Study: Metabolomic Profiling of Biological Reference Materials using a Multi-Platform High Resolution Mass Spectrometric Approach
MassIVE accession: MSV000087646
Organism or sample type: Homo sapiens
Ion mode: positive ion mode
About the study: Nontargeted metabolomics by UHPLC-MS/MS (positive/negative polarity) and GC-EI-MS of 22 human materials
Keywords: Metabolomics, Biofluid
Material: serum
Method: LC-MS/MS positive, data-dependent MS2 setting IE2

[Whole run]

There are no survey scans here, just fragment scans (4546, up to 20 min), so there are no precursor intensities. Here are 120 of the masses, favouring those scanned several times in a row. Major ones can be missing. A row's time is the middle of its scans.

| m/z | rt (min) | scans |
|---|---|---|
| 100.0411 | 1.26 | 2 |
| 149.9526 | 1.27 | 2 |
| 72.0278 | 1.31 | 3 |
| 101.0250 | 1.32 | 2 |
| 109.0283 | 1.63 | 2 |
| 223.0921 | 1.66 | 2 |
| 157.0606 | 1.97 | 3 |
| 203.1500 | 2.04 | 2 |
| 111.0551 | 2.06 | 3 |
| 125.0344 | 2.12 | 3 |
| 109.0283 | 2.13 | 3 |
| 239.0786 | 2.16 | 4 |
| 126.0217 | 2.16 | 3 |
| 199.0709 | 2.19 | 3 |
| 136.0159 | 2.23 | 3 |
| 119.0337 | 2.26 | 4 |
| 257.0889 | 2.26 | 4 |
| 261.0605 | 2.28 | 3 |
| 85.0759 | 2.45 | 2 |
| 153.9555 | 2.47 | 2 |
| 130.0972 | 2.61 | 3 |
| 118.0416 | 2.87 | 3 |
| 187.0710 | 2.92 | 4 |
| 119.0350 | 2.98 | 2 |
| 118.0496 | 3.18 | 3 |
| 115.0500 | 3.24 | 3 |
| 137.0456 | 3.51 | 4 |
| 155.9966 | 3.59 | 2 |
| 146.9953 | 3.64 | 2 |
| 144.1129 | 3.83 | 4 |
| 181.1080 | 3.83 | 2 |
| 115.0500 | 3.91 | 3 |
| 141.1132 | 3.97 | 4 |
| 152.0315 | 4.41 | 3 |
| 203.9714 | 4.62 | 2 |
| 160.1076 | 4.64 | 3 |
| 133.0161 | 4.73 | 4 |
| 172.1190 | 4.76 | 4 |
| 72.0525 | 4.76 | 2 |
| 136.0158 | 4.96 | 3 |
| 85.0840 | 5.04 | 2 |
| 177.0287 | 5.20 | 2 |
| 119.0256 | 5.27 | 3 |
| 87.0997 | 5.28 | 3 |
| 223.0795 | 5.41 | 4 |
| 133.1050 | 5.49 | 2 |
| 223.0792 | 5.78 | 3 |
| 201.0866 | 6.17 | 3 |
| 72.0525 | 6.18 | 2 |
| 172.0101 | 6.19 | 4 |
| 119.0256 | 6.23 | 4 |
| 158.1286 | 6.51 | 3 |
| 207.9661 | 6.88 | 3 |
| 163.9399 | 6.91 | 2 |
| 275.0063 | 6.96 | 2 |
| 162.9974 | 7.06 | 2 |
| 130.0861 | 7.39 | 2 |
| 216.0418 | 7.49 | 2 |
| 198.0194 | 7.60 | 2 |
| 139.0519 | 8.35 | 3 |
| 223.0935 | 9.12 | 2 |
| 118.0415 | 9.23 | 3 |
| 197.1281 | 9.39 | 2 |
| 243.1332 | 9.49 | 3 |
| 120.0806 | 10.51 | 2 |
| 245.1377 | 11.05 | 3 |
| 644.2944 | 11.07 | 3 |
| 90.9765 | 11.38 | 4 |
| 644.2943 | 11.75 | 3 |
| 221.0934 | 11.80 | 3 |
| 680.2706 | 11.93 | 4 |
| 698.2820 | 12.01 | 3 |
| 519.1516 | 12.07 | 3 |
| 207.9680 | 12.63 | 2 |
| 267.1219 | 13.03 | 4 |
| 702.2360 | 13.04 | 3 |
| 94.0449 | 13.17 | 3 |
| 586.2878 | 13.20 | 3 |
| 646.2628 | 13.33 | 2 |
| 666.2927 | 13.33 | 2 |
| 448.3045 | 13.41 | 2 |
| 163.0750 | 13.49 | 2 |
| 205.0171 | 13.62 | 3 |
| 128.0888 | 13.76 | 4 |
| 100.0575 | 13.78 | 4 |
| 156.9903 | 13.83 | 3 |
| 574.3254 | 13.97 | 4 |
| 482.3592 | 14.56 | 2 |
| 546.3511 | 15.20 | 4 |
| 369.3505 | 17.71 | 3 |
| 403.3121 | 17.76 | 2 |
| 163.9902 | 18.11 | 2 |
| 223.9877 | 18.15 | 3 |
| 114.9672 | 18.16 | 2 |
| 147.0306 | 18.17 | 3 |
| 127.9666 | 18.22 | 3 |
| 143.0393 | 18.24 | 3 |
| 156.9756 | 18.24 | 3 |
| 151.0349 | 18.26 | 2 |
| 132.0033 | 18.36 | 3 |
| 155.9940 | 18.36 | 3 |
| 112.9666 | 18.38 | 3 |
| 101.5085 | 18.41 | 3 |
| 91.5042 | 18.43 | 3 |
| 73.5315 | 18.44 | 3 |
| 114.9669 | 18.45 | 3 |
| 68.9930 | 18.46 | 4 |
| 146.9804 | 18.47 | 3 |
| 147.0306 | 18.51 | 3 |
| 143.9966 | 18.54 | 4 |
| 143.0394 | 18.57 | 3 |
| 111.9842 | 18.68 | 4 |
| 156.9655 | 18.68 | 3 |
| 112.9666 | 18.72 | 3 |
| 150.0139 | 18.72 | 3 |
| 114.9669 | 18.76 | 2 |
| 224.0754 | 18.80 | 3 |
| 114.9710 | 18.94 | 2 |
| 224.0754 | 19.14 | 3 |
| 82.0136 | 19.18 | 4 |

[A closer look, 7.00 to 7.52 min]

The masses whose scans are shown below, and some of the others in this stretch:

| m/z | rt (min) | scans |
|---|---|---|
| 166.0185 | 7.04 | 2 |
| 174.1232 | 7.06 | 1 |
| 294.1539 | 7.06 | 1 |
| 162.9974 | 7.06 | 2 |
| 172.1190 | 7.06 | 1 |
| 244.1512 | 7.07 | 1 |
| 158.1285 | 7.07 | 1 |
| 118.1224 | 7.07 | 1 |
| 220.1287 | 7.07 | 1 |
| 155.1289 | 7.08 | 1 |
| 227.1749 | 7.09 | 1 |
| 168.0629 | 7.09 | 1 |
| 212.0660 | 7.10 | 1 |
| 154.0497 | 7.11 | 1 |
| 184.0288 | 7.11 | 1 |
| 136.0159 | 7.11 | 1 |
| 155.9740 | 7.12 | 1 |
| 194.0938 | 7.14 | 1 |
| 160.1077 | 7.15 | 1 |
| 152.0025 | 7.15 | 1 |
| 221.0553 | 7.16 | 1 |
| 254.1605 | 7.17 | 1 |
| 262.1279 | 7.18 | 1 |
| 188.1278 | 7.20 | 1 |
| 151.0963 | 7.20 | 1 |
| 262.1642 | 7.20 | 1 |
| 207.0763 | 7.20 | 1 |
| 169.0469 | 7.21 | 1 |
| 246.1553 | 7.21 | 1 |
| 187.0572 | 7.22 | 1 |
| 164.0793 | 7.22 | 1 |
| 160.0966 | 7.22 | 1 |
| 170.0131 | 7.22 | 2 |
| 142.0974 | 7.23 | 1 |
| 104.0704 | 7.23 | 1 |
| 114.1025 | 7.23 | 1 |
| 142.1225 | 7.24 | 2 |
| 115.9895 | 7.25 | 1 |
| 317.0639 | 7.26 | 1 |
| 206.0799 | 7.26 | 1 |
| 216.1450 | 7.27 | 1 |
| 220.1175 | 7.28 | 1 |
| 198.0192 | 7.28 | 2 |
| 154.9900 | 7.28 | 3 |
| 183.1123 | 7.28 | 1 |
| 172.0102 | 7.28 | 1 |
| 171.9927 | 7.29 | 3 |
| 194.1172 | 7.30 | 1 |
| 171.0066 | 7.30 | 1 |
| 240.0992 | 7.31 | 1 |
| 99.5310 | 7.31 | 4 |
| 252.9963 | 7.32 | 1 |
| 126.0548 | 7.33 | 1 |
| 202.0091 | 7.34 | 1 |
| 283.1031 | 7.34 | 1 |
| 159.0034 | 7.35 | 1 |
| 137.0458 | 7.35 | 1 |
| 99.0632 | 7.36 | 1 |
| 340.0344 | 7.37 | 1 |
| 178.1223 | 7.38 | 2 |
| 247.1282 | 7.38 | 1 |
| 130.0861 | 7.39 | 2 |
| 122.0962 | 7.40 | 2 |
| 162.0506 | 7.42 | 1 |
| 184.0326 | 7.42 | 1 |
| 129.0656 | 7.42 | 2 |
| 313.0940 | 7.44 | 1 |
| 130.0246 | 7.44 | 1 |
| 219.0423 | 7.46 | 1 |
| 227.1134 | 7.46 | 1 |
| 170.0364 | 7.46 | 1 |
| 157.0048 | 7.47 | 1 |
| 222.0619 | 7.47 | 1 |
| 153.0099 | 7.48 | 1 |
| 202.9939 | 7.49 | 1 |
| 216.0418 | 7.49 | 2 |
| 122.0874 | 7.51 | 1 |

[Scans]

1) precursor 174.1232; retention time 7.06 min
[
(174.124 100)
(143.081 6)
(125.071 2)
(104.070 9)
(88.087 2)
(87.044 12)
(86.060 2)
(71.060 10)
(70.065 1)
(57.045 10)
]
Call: C7H16N3O2+; most likely C7H15N3O2 as [M+H]+. No structure assigned. (p = 0.99). Likely class: Carboxylic acids and derivatives.
Chance of each structure for C7H15N3O2 [M+H]+:
- CN=C(NC)NCCCC(=O)O (in silico): 21%
- something else: 79%
Annotated peaks:
- 57.045 = C2H5N2+
- 70.065 = C4H8N+
- 71.060 = C3H7N2+
- 86.060 = C4H8NO+ (C3H8N2O lost)
- 87.044 = C4H7O2+ (C3H9N3 lost)
- 88.087 = C3H10N3+ (C4H6O2 lost)
- 104.070 = C4H10NO2+ (C3H6N2 lost)
- 125.071 = C6H9N2O+
- 143.081 = C6H11N2O2+ (CH5N lost)
- 174.124 = C7H16N3O2+ (precursor)

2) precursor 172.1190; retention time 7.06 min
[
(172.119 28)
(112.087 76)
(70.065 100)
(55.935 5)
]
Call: C6H14N5O+; most likely C6H13N5O as [M+H]+. No structure assigned. (p = 0.87).
Annotated peaks:
- 70.065 = C4H8N+
- 112.087 = C5H10N3+ (CH4N2O lost)
- 172.119 = C6H14N5O+ (precursor)

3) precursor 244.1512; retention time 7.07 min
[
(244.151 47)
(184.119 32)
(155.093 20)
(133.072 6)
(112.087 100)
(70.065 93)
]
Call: Small ions: 155.093 C6H11N4O+, 112.087 C5H10N3+.

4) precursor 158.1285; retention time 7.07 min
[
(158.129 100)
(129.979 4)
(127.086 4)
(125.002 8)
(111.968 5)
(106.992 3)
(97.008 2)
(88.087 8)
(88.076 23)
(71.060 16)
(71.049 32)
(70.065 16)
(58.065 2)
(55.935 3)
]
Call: C7H16N3O+; most likely C7H15N3O as [M+H]+. No structure assigned. (p = 0.83).
Annotated peaks:
- 58.065 = C3H8N+
- 70.065 = C4H8N+ (C3H8N2O lost)
- 71.049 = C4H7O+ (C3H9N3 lost)
- 71.060 = C3H7N2+ (C4H9NO lost)
- 88.076 = C4H10NO+ (C3H6N2 lost)
- 88.087 = C3H10N3+ (C4H6O lost)
- 127.086 = C6H11N2O+ (CH5N lost)
- 158.129 = C7H16N3O+ (precursor)

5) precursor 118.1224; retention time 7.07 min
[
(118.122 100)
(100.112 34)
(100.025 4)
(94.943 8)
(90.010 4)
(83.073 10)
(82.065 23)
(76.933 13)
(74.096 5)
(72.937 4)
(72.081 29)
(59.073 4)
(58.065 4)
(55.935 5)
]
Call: C6H16NO+; most likely C6H15NO as [M+H]+. No structure assigned. (p = 0.79).
Chance of each structure for C6H15NO [M+H]+:
- N,N-Diethylethanolamine, CCN(CC)CCO: 18%
- something else: 82%
Annotated peaks:
- 58.065 = C3H8N+ (C3H8O lost)
- 72.081 = C4H10N+ (C2H6O lost)
- 74.096 = C4H12N+ (C2H4O lost)
- 100.112 = C6H14N+ (H2O lost)
- 118.122 = C6H16NO+ (precursor)

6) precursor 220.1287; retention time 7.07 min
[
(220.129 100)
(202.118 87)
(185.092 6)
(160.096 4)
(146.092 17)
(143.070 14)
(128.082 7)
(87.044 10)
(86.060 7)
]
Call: C8H18N3O4+; most likely C8H17N3O4 as [M+H]+. No structure assigned. (p = 0.99).
Chance of each structure for C8H17N3O4 [M+H]+:
- NC(N)=NCCCC(=O)OC(CO)CO (in silico): 8%
- N=C(N)NCCCC(=O)OCC(O)CO (in silico): 3%
- something else: 89%
Annotated peaks:
- 86.060 = C4H8NO+
- 87.044 = C4H7O2+
- 128.082 = C5H10N3O+ (C3H8O3 lost)
- 143.070 = C7H11O3+ (CH7N3O lost)
- 146.092 = C5H12N3O2+ (C3H6O2 lost)
- 160.096 = C7H14NO3+ (CH4N2O lost)
- 185.092 = C8H13N2O3+ (H2O + NH3 lost)
- 202.118 = C8H16N3O3+ (H2O lost)
- 220.129 = C8H18N3O4+ (precursor)

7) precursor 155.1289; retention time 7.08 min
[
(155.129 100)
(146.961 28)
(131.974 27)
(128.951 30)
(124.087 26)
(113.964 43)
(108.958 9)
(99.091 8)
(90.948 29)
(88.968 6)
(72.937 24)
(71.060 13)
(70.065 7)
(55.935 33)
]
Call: C7H15N4+; most likely C7H14N4 as [M+H]+. No structure assigned. Some main peaks are unassigned, so the spectrum may be mixed.

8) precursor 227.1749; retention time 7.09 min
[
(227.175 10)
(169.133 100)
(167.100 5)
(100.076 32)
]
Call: C12H23N2O2+; most likely C12H22N2O2 as [M+H]+. No structure assigned. (p = 0.85).
Annotated peaks:
- 100.076 = C5H10NO+
- 169.133 = C9H17N2O+ (C3H6O lost)
- 227.175 = C12H23N2O2+ (precursor)

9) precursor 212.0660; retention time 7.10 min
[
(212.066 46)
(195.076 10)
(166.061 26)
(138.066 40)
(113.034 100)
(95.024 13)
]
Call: C8H10N3O4+; most likely C8H9N3O4 as [M+H]+. No structure assigned. (p = 0.85). Likely class: Carboxylic acids and derivatives.
Annotated peaks:
- 95.024 = C4H3N2O+
- 113.034 = C4H5N2O2+ (C4H5NO2 lost)
- 138.066 = C6H8N3O+ (C2H2O3 lost)
- 166.061 = C7H8N3O2+ (CH2O2 lost)
- 212.066 = C8H10N3O4+ (precursor)

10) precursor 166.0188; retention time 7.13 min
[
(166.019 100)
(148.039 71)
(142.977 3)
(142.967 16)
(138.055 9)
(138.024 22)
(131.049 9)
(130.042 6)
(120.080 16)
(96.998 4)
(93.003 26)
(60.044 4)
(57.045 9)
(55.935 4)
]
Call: Best ion formula, uncertain: C6H10Cl2N+. This scan alone may not settle the call.

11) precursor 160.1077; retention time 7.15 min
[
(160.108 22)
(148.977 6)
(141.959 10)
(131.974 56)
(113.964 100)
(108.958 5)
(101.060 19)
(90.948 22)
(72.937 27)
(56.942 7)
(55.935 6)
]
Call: C6H14N3O2+; most likely C6H13N3O2 as [M+H]+. No structure assigned. Some main peaks are unassigned, so the spectrum may be mixed.

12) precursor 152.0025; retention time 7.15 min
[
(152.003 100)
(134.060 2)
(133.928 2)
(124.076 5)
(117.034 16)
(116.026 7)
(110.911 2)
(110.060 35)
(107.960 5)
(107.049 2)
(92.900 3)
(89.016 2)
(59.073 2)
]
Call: Mass differences fit HCl to 116.026.

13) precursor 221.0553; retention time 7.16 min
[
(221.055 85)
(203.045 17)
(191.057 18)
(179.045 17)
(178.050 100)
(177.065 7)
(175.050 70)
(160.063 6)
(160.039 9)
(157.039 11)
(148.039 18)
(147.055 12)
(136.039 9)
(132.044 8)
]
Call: C10H9N2O4+; most likely C10H8N2O4 as [M+H]+. No structure assigned. (p = 0.99).
Chance of each structure for C10H8N2O4 [M+H]+:
- ON=Cc1ccc(-c2ccc(C=NO)o2)o1: 8%
- N,8-dihydroxy-4-oxo-1H-quinoline-2-carboxamide, O=C(NO)c1cc(=O)c2cccc(O)c2[nH]1: 3%
- something else: 89%
Annotated peaks:
- 132.044 = C8H6NO+ (C2H3NO3 lost)
- 136.039 = C7H6NO2+ (C3H3NO2 lost)
- 147.055 = C8H7N2O+ (C2H2O3 lost)
- 148.039 = C8H6NO2+ (C2H3NO2 lost)
- 157.039 = C9H5N2O+ (CH2O2 + H2O lost)
- 160.039 = C9H6NO2+ (CH3NO2 lost)
- 175.050 = C9H7N2O2+ (CH2O2 lost)
- 177.065 = C9H9N2O2+ (CO2 lost)
- 178.050 = C9H8NO3+ (HNCO lost)
- 179.045 = C8H7N2O3+ (C2H2O lost)
- 203.045 = C10H7N2O3+ (H2O lost)
- 221.055 = C10H9N2O4+ (precursor)

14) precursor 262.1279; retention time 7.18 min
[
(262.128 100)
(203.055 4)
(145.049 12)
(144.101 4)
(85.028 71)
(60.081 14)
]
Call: CAR 4:1;O2, C11H19NO6, [M+H]+; acylcarnitine by its class-specific fragments.
Annotated peaks:
- 60.081 = C3H10N+
- 85.028 = C4H5O2+
- 144.101 = C7H14NO2+
- 145.049 = C6H9O4+
- 203.055 = C8H11O6+ (C3H9N lost)
- 262.128 = C11H20NO6+ (precursor)

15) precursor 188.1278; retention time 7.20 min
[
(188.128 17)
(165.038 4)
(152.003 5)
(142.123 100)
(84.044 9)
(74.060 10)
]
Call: [M+H]+ of C9H17NO3; probably 4-methyl-2-(2-oxopropylamino)pentanoic acid, CC(=O)CNC(CC(C)C)C(=O)O or a near isomer. (p = 0.71). Likely class: Carboxylic acids and derivatives.
Annotated peaks:
- 74.060 = C3H8NO+
- 84.044 = C4H6NO+
- 142.123 = C8H16NO+ (CH2O2 lost)
- 188.128 = C9H18NO3+ (precursor)

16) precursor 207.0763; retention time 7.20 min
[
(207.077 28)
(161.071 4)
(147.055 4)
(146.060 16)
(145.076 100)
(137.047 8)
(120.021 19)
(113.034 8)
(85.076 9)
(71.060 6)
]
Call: C10H11N2O3+; most likely C10H10N2O3 as [M+H]+. No structure assigned. (p = 0.85).
Annotated peaks:
- 71.060 = C3H7N2+
- 113.034 = C4H5N2O2+ (C6H6O lost)
- 120.021 = C7H4O2+•
- 145.076 = C9H9N2+ (CH2O3 lost)
- 146.060 = C9H8NO+ (CH3NO2 lost)
- 147.055 = C8H7N2O+ (C2H4O2 lost)
- 161.071 = C9H9N2O+ (CH2O2 lost)
- 207.077 = C10H11N2O3+ (precursor)

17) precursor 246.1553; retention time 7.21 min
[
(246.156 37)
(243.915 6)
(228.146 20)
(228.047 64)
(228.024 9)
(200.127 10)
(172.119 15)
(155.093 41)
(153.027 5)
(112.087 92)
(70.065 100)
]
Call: Best ion formula, uncertain: C9H20N5O3+. (p = 0.63).
Chance of each structure for C9H19N5O3 [M+H]+:
- Arginylalanine, CC(NC(=O)C(N)CCCNC(=N)N)C(=O)O: 46%
- something else: 54%
Annotated peaks:
- 70.065 = C4H8N+
- 112.087 = C5H10N3+
- 155.093 = C6H11N4O+ (C3H9NO2 lost)
- 172.119 = C6H14N5O+ (C3H6O2 lost)
- 228.146 = C9H18N5O2+ (H2O lost)
- 246.156 = C9H20N5O3+ (precursor)

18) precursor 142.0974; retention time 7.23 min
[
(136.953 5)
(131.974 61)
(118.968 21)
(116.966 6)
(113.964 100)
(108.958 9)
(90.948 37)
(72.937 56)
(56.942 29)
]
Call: Comes out with scan 11, and the two masses fit one molecule, C6H13N3O2, as [M+H]+ there and [M+H-H2O]+ here. Without that clue: Reads as inorganic or metal-containing ion. (p = 0.80)

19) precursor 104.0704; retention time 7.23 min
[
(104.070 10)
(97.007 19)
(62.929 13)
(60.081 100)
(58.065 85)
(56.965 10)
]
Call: C4H10NO2+; most likely C4H9NO2 as [M+H]+. No structure assigned. (p = 0.98).
Chance of each structure for C4H9NO2 [M+H]+:
- N-Ethylglycine, CCNCC(=O)O: 34%
- Dimethylglycine, CN(C)CC(=O)O: 11%
- 2-aminobutyric acid, CCC(N)C(=O)O: 6%
- Methyl L-alaninate, COC(=O)C(C)N: 5%
- something else: 44%
Annotated peaks:
- 58.065 = C3H8N+ (CH2O2 lost)
- 60.081 = C3H10N+ (CO2 lost)
- 104.070 = C4H10NO2+ (precursor)

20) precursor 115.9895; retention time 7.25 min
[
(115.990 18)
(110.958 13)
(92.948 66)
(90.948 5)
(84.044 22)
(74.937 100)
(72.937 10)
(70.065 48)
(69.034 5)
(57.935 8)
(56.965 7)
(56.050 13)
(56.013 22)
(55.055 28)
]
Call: Small ions: 56.013 C2H2NO+.

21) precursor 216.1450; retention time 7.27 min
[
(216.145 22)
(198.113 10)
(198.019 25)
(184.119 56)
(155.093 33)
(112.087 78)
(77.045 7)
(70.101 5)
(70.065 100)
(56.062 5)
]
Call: Best ion formula, uncertain: C8H18N5O2+. (p = 0.68).
Chance of each structure for C8H17N5O2 [M+H]+:
- N-acetyl-2-amino-5-(hydrazinylmethylideneamino)pentanamide, CC(=O)NC(=O)C(N)CCCN=CNN: 12%
- something else: 88%
Annotated peaks:
- 70.065 = C4H8N+
- 112.087 = C5H10N3+
- 155.093 = C6H11N4O+ (C2H7NO lost)
- 184.119 = C7H14N5O+ (CH4O lost)
- 216.145 = C8H18N5O2+ (precursor)

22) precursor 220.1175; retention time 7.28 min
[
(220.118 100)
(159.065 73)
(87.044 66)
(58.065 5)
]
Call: The ion is C9H18NO5+. (p = 0.99).
Annotated peaks:
- 58.065 = C3H8N+
- 87.044 = C4H7O2+
- 159.065 = C7H11O4+ (C2H7NO lost)
- 220.118 = C9H18NO5+ (precursor)

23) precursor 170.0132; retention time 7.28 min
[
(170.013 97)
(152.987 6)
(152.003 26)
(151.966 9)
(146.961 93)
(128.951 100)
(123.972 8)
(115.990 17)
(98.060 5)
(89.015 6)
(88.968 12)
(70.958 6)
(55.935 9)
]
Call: Probably not a sample metabolite as such: iron adduct ion, FeC5H10N2O+. (p = 0.81)

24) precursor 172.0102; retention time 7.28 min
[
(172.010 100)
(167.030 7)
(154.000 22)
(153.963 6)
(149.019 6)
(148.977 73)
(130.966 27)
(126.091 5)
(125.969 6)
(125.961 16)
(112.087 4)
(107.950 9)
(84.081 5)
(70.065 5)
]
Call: Mass differences fit H2O to 154.000.

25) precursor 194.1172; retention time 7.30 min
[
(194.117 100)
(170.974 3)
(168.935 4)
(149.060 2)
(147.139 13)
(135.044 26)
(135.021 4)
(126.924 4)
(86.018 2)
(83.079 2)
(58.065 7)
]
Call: C11H16NO2+; most likely C11H15NO2 as [M+H]+. No structure assigned. (p = 0.94).
Chance of each structure for C11H15NO2 [M+H]+:
- 1,3-Benzodioxolylbutanamine, CCC(N)Cc1ccc2c(c1)OCO2: 10%
- CNC(C)Cc1cccc(C(=O)O)c1 (in silico): 5%
- something else: 85%
Annotated peaks:
- 58.065 = C3H8N+
- 135.044 = C8H7O2+ (C3H9N lost)
- 149.060 = C9H9O2+ (C2H7N lost)
- 194.117 = C11H16NO2+ (precursor)

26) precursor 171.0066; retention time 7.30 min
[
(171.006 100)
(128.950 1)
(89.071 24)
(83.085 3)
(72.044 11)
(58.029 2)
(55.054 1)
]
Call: No annotation.

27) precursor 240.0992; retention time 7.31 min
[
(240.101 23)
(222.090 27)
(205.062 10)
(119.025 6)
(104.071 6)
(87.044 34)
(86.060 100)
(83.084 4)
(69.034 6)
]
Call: Best ion formula, uncertain: C10H19KNO3+. Another ion of the same compound would help confirm this. (p = 0.52).
Annotated peaks:
- 69.034 = C4H5O+
- 86.060 = C4H8NO+
- 87.044 = C4H7O2+
- 104.071 = C4H10NO2+
- 119.025 = C6H8K+
- 205.062 = C10H14KO2+ (H2O + NH3 lost)
- 240.101 = C10H19KNO3+ (precursor)

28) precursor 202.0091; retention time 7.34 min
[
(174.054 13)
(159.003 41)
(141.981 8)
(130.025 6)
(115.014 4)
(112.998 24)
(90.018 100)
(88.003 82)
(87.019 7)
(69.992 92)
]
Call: The ion is C5H4N3O6+. (p = 0.99).
Annotated peaks:
- 69.992 = C2NO2+
- 87.019 = C2H3N2O2+
- 88.003 = C2H2NO3+
- 90.018 = C2H4NO3+
- 112.998 = C3HN2O3+ (C2H3NO3 lost)
- 115.014 = C3H3N2O3+ (C2HNO3 lost)
- 130.025 = C3H4N3O3+ (C2O3 lost)
- 159.003 = C4H3N2O5+ (HNCO lost)

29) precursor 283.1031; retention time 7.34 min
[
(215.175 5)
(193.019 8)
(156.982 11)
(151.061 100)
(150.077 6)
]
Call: C11H15N4O5+; most likely C11H14N4O5 as [M+H]+. No structure assigned. (p = 0.71).
Chance of each structure for C11H14N4O5 [M+H]+:
- 1-Methylinosine, Cn1cnc2c(ncn2C2OC(CO)C(O)C2O)c1=O: 28%
- Cn1cnc(=O)c2ncn(C3OC(CO)C(O)C3O)c21: 3%
- something else: 69%
Annotated peaks:
- 151.061 = C6H7N4O+

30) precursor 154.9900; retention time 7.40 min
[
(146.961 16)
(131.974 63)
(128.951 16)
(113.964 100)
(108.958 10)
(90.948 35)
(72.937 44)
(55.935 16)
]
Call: Reads as inorganic or metal-containing ion. (p = 0.80)

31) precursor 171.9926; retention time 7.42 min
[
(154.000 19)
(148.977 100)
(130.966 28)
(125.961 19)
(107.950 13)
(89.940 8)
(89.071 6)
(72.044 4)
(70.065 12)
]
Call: Probably not a sample metabolite as such: iron adduct ion, FeC4H8N2O2+. (p = 0.82)

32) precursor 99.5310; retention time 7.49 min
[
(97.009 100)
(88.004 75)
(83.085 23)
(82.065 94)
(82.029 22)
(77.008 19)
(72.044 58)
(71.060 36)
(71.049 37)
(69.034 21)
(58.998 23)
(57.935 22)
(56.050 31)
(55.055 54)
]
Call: Unknown.

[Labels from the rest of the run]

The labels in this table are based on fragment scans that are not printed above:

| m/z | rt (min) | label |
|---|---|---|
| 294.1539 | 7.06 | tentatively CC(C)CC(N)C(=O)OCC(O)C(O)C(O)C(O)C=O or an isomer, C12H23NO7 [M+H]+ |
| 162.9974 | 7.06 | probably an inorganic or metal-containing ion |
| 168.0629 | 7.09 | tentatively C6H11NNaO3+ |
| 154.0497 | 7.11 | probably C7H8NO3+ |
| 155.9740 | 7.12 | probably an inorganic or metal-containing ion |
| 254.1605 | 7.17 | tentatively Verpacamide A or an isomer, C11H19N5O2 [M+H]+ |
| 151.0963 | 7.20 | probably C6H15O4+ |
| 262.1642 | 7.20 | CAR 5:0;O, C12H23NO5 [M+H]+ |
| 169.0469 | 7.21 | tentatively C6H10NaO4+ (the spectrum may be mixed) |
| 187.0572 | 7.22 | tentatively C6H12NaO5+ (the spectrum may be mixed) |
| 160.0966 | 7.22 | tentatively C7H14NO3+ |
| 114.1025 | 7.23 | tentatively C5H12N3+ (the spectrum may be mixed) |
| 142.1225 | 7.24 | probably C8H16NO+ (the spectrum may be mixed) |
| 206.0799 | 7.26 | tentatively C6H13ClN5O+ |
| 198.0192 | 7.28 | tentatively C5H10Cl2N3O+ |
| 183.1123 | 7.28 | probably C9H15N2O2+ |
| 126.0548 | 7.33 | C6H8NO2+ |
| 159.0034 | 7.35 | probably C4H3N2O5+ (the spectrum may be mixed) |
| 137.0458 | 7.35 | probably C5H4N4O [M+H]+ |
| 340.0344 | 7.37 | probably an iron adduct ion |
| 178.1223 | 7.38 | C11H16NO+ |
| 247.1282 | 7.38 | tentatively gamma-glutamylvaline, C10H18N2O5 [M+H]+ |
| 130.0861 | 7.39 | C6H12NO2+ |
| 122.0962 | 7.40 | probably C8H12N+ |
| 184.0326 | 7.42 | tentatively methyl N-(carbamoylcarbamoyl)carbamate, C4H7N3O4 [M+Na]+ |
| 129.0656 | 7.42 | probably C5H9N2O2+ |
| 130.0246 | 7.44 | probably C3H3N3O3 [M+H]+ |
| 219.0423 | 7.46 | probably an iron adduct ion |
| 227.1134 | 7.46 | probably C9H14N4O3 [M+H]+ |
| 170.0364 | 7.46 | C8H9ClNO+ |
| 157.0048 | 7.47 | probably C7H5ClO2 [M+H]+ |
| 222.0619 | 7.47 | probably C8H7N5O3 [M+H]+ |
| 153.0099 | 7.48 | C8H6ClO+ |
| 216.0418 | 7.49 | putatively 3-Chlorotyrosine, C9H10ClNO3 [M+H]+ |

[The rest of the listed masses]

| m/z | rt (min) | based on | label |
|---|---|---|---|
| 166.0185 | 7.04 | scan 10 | tentatively C6H10Cl2N+ |
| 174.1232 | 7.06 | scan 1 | probably C7H15N3O2 [M+H]+ |
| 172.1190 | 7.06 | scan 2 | probably C6H13N5O [M+H]+ |
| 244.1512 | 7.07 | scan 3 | not assigned |
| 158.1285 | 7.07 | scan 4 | probably C7H15N3O [M+H]+ |
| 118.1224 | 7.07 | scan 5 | probably C6H15NO [M+H]+ |
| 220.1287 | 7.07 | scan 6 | probably C8H17N3O4 [M+H]+ |
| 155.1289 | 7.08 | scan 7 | probably C7H14N4 [M+H]+ (the spectrum may be mixed) |
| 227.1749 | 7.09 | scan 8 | probably C12H22N2O2 [M+H]+ |
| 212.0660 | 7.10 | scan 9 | probably C8H9N3O4 [M+H]+ |
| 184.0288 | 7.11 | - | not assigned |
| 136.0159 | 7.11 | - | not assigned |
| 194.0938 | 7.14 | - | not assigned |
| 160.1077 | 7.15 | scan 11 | probably C6H13N3O2 [M+H]+ (the spectrum may be mixed) |
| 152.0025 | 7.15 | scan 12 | not assigned |
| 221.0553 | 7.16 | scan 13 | probably C10H8N2O4 [M+H]+ |
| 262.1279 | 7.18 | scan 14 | CAR 4:1;O2, C11H19NO6 [M+H]+ |
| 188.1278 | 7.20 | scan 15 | likely 4-methyl-2-(2-oxopropylamino)pentanoic acid or an isomer, C9H17NO3 [M+H]+ |
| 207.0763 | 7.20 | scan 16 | probably C10H10N2O3 [M+H]+ |
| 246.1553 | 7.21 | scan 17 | tentatively C9H20N5O3+ |
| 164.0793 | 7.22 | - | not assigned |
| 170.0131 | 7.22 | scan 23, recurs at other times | probably an iron adduct ion (perhaps background, or a peak's tail) |
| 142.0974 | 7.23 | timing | probably [M+H-H2O]+ of the molecule that gives 160.1077 (C6H13N3O2) |
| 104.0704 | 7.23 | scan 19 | probably C4H9NO2 [M+H]+ |
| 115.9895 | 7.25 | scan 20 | not assigned |
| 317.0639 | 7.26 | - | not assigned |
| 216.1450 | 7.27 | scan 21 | tentatively C8H18N5O2+ |
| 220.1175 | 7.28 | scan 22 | C9H18NO5+ |
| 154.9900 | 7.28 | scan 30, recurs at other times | probably an inorganic or metal-containing ion (perhaps background, or a peak's tail) |
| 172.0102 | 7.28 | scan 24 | not assigned |
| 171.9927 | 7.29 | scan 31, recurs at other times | probably an iron adduct ion (perhaps background, or a peak's tail) |
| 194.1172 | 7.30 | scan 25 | probably C11H15NO2 [M+H]+ |
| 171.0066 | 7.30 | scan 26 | not assigned |
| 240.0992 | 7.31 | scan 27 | tentatively C10H19KNO3+ |
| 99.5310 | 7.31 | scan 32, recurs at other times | not assigned (perhaps background, or a peak's tail) |
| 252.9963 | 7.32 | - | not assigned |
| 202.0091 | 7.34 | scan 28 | C5H4N3O6+ |
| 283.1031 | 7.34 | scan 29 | probably C11H14N4O5 [M+H]+ |
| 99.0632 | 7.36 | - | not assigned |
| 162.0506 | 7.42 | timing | probably [M+H]+ of the molecule that gives 184.0326 (tentatively methyl N-(carbamoylcarbamoyl)carbamate) |
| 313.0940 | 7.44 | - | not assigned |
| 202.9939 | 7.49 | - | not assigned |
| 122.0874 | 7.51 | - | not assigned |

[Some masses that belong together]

- At 7.15 min, 2 masses probably come from one molecule, C6H13N3O2: 160.1077 [M+H]+ and 142.0974 [M+H-H2O]+.
- At 7.42 min, 2 masses probably come from one molecule, tentatively methyl N-(carbamoylcarbamoyl)carbamate (C4H7N3O4): 184.0326 [M+Na]+ and 162.0506 [M+H]+.